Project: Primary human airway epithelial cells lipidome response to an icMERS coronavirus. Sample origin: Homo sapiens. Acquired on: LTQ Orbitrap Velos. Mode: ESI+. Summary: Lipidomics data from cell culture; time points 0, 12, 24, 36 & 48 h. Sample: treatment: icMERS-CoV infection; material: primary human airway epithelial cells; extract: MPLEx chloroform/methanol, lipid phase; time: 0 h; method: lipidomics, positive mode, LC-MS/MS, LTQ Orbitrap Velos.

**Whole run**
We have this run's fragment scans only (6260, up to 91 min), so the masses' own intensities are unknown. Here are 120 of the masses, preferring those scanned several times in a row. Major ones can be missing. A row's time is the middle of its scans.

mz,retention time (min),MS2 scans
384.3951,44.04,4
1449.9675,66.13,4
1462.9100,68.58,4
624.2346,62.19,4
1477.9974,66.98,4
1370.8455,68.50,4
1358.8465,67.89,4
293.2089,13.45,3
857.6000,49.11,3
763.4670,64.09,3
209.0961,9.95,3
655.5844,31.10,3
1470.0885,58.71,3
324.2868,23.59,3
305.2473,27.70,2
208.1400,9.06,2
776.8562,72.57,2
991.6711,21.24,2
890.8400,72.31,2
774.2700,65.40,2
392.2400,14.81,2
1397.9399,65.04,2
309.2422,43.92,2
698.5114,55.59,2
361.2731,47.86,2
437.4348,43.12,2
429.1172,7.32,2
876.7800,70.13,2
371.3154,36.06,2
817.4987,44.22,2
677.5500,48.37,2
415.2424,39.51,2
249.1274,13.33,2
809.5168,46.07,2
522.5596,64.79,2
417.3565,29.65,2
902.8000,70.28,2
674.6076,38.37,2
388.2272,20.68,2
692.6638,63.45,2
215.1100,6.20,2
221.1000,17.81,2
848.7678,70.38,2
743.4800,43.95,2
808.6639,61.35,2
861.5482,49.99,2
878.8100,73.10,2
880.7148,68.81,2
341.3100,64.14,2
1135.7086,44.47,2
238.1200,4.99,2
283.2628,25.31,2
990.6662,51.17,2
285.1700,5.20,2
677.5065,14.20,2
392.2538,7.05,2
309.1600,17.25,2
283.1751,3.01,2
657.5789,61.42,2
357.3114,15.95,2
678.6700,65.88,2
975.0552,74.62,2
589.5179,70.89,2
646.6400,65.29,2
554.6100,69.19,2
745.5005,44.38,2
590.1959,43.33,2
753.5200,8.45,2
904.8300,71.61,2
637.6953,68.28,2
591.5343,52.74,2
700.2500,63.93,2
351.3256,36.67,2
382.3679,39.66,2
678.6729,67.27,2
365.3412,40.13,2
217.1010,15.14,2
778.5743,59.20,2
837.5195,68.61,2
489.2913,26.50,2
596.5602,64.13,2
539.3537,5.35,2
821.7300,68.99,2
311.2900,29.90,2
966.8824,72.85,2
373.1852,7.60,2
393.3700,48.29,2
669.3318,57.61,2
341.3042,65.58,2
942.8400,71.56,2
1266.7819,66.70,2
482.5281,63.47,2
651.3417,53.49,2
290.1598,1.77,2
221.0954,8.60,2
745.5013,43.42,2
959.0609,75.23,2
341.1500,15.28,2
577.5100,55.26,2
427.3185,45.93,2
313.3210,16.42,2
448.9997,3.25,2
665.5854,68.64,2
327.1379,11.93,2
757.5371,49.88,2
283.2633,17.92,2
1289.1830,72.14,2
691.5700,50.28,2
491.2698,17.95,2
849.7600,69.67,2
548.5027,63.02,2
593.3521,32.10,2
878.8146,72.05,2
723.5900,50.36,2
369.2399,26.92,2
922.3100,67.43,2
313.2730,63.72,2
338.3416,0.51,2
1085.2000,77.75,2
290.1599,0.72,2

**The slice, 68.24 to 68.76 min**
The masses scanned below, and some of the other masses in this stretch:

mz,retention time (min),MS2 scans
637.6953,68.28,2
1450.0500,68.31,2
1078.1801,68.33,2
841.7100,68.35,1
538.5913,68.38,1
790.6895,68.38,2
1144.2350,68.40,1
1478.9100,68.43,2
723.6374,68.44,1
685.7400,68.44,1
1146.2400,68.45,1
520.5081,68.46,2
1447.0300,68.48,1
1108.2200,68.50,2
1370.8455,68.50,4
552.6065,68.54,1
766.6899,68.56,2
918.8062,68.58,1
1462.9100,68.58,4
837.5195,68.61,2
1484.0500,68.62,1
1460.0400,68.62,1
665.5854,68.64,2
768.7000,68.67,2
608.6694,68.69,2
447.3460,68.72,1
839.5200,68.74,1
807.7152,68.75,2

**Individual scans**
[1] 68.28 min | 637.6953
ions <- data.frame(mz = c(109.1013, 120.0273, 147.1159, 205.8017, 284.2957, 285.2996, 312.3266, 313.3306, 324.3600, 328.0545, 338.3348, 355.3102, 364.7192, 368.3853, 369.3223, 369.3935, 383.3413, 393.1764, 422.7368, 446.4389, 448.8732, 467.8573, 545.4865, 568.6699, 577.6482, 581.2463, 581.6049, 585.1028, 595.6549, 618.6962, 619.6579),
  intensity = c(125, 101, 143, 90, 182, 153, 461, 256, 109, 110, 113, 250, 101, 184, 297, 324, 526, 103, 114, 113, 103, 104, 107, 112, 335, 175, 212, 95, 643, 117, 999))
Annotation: Low-mass fragments fit 147.1159 C11H15+, 109.1013 C8H13+. No formula scored well. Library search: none.

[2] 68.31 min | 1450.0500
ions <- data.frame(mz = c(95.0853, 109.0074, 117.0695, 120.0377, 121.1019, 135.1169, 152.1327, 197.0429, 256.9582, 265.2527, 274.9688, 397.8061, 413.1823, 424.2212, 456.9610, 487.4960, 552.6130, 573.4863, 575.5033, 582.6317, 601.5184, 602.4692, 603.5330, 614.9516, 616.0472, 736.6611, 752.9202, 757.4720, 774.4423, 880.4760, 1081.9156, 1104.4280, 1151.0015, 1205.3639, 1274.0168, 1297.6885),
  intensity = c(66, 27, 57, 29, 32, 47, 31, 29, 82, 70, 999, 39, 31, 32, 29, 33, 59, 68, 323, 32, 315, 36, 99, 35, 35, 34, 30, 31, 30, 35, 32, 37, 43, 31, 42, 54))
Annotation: Low-mass fragments fit 117.0695 C9H9+, 95.0853 C7H11+. No formula scored well. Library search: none.

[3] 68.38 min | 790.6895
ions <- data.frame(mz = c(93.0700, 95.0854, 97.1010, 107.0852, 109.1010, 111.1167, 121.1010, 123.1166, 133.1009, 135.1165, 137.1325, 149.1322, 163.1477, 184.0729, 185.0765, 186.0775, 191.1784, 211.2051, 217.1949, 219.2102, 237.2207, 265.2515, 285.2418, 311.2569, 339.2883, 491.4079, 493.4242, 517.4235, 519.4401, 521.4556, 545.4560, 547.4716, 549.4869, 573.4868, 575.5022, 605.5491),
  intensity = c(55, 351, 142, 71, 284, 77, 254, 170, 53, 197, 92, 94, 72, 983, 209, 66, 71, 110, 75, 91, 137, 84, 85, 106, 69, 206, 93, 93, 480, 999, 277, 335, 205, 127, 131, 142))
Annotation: triacylglycerol; TG 46:3; C49H88O6; [M+NH4]+.
Annotated peaks: 93.0700 C7H9+ | 95.0854 C7H11+ | 97.1010 C7H13+ | 107.0852 C8H11+ | 109.1010 C8H13+ | 111.1167 C8H15+ | 121.1010 C9H13+ | 123.1166 C9H15+ | 133.1009 C10H13+ | 135.1165 C10H15+ | 137.1325 C10H17+ | 149.1322 C11H17+ | 163.1477 C12H19+ | 191.1784 C14H23+ | 211.2051 C14H27O+ | 217.1949 C16H25+ | 219.2102 C16H27+ | 237.2207 C16H29O+ | 265.2515 C18H33O+ | 285.2418 C17H33O3+ | 311.2569 C19H35O3+ | 339.2883 C21H39O3+ | 491.4079 C31H55O4+ | 493.4242 C31H57O4+ | 517.4235 C33H57O4+ | 519.4401 C33H59O4+ | 521.4556 C33H61O4+ | 545.4560 C35H61O4+ | 547.4716 C35H63O4+ | 549.4869 C35H65O4+ | 573.4868 C37H65O4+ | 575.5022 C37H67O4+ | 605.5491 C39H73O4+

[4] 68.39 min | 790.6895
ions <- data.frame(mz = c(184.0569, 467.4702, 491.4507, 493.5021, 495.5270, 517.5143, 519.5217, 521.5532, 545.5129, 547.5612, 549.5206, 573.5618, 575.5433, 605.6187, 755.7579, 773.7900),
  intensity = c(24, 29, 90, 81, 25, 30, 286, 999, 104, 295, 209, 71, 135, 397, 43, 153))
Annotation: The ion is C49H92NO6+. This scan alone may not settle the call. (p = 0.98).
Annotated peaks: 545.5129 C33H69O5+ | 549.5206 C36H69O3+ | 573.5618 C39H73O2+ | 605.6187 C41H81O2+

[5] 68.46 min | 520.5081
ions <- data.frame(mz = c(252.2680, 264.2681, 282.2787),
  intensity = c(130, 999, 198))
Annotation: Level 3: Cer 18:1;O2/16:0 | C34H67NO3 | [M+H-H2O]+.
Annotated peaks: 252.2680 C17H34N+ | 264.2681 C18H34N+ | 282.2787 C18H36NO+

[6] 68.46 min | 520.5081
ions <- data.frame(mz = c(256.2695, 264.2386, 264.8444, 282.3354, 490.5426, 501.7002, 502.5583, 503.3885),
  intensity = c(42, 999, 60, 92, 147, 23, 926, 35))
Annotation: The ion is C34H66NO2+. This scan alone may not settle the call. Much of the strong signal is not assigned to this ion.

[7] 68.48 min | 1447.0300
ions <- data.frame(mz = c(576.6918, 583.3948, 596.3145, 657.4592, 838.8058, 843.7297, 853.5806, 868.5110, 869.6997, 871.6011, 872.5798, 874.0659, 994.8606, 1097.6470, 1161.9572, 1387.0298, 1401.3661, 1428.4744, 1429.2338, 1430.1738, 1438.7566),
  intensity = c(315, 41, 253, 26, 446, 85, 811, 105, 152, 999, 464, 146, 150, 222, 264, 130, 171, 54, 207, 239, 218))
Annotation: Best ion formula, uncertain: C79H150NO17P2+. This ion alone may not settle the call. Much of the strong signal is not assigned to this ion.

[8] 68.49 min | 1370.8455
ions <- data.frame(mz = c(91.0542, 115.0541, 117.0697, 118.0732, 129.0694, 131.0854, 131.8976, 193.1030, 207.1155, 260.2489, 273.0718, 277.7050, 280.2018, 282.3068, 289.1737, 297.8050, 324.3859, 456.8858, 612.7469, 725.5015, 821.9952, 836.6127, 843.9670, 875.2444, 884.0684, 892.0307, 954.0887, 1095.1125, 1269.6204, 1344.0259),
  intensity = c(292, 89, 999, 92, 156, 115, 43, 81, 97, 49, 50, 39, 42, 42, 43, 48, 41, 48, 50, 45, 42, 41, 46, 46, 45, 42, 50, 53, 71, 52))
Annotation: Low-mass fragments fit 131.0854 C10H11+, 129.0694 C10H9+, 117.0697 C9H9+, 115.0541 C9H7+, 91.0542 C7H7+. Possible markers: 91.0542 (benzyl or tropylium). No formula scored well. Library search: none.

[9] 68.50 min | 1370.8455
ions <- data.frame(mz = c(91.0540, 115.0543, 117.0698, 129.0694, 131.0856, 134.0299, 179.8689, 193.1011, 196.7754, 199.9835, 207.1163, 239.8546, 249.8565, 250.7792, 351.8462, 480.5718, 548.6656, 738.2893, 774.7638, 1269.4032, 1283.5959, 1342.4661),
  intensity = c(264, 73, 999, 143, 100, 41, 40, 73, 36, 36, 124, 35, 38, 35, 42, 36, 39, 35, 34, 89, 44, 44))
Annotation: Low-mass fragments fit 131.0856 C10H11+, 129.0694 C10H9+, 117.0698 C9H9+, 115.0543 C9H7+, 91.0540 C7H7+. Possible markers: 91.0540 (benzyl or tropylium). No formula scored well. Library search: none.

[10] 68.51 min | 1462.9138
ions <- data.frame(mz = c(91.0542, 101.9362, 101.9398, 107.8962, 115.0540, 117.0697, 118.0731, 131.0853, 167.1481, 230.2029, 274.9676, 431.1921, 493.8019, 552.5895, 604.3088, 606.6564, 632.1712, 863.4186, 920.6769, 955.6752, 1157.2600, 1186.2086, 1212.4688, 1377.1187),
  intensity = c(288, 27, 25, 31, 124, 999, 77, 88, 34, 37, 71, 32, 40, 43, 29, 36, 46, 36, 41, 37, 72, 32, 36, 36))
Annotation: Low-mass fragments fit 131.0853 C10H11+, 117.0697 C9H9+, 115.0540 C9H7+, 91.0542 C7H7+. Possible markers: 91.0542 (benzyl or tropylium). No formula scored well. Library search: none.

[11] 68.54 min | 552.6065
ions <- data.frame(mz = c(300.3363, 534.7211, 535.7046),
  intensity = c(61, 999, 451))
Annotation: Best ion formula, uncertain: C37H78NO+.

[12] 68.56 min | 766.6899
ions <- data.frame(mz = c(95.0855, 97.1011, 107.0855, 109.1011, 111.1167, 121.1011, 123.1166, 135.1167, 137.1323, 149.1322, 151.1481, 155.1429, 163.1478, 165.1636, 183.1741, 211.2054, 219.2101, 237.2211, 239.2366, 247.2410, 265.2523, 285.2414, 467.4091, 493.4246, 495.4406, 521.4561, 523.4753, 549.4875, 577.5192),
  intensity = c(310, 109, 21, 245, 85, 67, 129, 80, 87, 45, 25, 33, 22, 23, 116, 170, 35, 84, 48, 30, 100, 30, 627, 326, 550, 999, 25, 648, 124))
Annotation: [M+NH4]+ of TG 44:1, C47H88O6 (rule-based lipid annotation).
Annotated peaks: 95.0855 C7H11+ | 97.1011 C7H13+ | 109.1011 C8H13+ | 111.1167 C8H15+ | 121.1011 C9H13+ | 123.1166 C9H15+ | 135.1167 C10H15+ | 137.1323 C10H17+ | 149.1322 C11H17+ | 183.1741 C12H23O+ | 211.2054 C14H27O+ | 237.2211 C16H29O+ | 239.2366 C16H31O+ | 265.2523 C18H33O+ | 467.4091 C29H55O4+ | 493.4246 C31H57O4+ | 495.4406 C31H59O4+ | 521.4561 C33H61O4+ | 549.4875 C35H65O4+ | 577.5192 C37H69O4+

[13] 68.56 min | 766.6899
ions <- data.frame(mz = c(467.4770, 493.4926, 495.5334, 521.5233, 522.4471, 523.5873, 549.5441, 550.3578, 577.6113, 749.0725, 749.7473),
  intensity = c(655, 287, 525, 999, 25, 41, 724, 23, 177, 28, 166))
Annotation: The ion is C47H92NO6+. This scan alone may not settle the call. Much of the strong signal is not assigned to this ion.

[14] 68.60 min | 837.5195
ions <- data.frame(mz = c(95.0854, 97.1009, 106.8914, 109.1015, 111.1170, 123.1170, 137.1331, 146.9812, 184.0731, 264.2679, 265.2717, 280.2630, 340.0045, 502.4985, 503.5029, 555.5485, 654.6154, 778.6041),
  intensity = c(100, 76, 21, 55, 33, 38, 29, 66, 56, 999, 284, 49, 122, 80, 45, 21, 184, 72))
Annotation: Low-mass fragments fit 109.1015 C8H13+, 97.1009 C7H13+, 95.0854 C7H11+. No formula scored well. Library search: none.

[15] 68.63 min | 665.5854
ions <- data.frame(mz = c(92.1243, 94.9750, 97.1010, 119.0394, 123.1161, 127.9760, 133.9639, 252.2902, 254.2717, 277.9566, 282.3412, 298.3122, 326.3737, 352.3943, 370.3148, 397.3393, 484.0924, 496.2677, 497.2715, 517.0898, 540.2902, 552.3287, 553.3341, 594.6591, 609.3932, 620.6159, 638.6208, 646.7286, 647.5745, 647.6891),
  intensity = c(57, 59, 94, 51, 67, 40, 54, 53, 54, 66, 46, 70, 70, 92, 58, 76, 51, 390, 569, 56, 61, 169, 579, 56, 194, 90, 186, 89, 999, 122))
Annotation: Best ion formula, uncertain: C45H77O3+.

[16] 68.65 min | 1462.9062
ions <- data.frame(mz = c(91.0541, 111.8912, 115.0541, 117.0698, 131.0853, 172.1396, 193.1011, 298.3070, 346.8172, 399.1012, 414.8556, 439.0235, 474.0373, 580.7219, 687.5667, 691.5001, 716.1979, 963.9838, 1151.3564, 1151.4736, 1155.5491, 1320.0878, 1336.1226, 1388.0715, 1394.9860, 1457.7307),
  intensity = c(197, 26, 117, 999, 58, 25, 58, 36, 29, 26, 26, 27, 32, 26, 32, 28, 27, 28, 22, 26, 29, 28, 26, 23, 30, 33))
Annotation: Low-mass fragments fit 131.0853 C10H11+, 117.0698 C9H9+, 115.0541 C9H7+, 91.0541 C7H7+. Possible markers: 91.0541 (benzyl or tropylium). No formula scored well. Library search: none.

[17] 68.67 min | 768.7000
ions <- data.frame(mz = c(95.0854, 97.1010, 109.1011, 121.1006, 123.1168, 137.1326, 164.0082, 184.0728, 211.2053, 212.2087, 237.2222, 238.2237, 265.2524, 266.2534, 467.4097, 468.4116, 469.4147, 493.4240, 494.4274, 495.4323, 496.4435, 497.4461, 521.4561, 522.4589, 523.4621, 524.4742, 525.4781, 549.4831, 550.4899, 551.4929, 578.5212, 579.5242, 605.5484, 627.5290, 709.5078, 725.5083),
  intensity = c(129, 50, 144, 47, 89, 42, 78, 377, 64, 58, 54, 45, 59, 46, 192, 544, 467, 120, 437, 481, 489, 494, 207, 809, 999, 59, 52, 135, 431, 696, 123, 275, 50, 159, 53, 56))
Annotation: Low-mass fragments fit 123.1168 C9H15+, 109.1011 C8H13+, 97.1010 C7H13+, 95.0854 C7H11+. No formula scored well. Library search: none.

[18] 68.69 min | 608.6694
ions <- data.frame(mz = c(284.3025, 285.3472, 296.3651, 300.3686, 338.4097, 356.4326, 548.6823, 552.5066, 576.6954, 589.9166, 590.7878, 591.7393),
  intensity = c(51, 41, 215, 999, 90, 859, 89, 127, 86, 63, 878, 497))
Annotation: Best ion formula, uncertain: C41H86NO+.

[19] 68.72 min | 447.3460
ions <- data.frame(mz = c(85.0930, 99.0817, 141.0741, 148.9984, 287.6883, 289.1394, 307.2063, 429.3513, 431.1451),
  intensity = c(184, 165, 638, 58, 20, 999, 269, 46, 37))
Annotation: Best ion formula, uncertain: C28H47O4+. Much of the strong signal is not assigned to this ion.

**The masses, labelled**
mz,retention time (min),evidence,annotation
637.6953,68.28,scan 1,unknown
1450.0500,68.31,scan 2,unknown
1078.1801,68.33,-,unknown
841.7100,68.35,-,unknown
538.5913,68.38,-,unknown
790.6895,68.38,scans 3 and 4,"TG 46:3, C49H88O6 [M+NH4]+"
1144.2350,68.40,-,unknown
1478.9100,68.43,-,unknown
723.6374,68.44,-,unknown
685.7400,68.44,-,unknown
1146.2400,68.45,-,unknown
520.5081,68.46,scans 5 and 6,"Cer 18:1;O2/16:0, C34H67NO3 [M+H-H2O]+"
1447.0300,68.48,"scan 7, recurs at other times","tentatively C79H150NO17P2+ (the spectrum may be mixed) (perhaps background, or a peak's tail)"
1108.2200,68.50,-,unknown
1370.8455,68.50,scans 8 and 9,unknown
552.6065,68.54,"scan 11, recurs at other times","tentatively C37H78NO+ (perhaps background, or a peak's tail)"
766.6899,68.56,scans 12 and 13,"TG 44:1, C47H88O6 [M+NH4]+"
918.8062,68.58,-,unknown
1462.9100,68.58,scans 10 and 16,unknown
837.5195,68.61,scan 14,unknown
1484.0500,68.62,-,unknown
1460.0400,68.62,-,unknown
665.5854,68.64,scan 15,tentatively C45H77O3+
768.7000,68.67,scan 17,unknown
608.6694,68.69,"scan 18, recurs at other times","tentatively C41H86NO+ (perhaps background, or a peak's tail)"
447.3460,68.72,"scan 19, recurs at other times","tentatively C28H47O4+ (the spectrum may be mixed) (perhaps background, or a peak's tail)"
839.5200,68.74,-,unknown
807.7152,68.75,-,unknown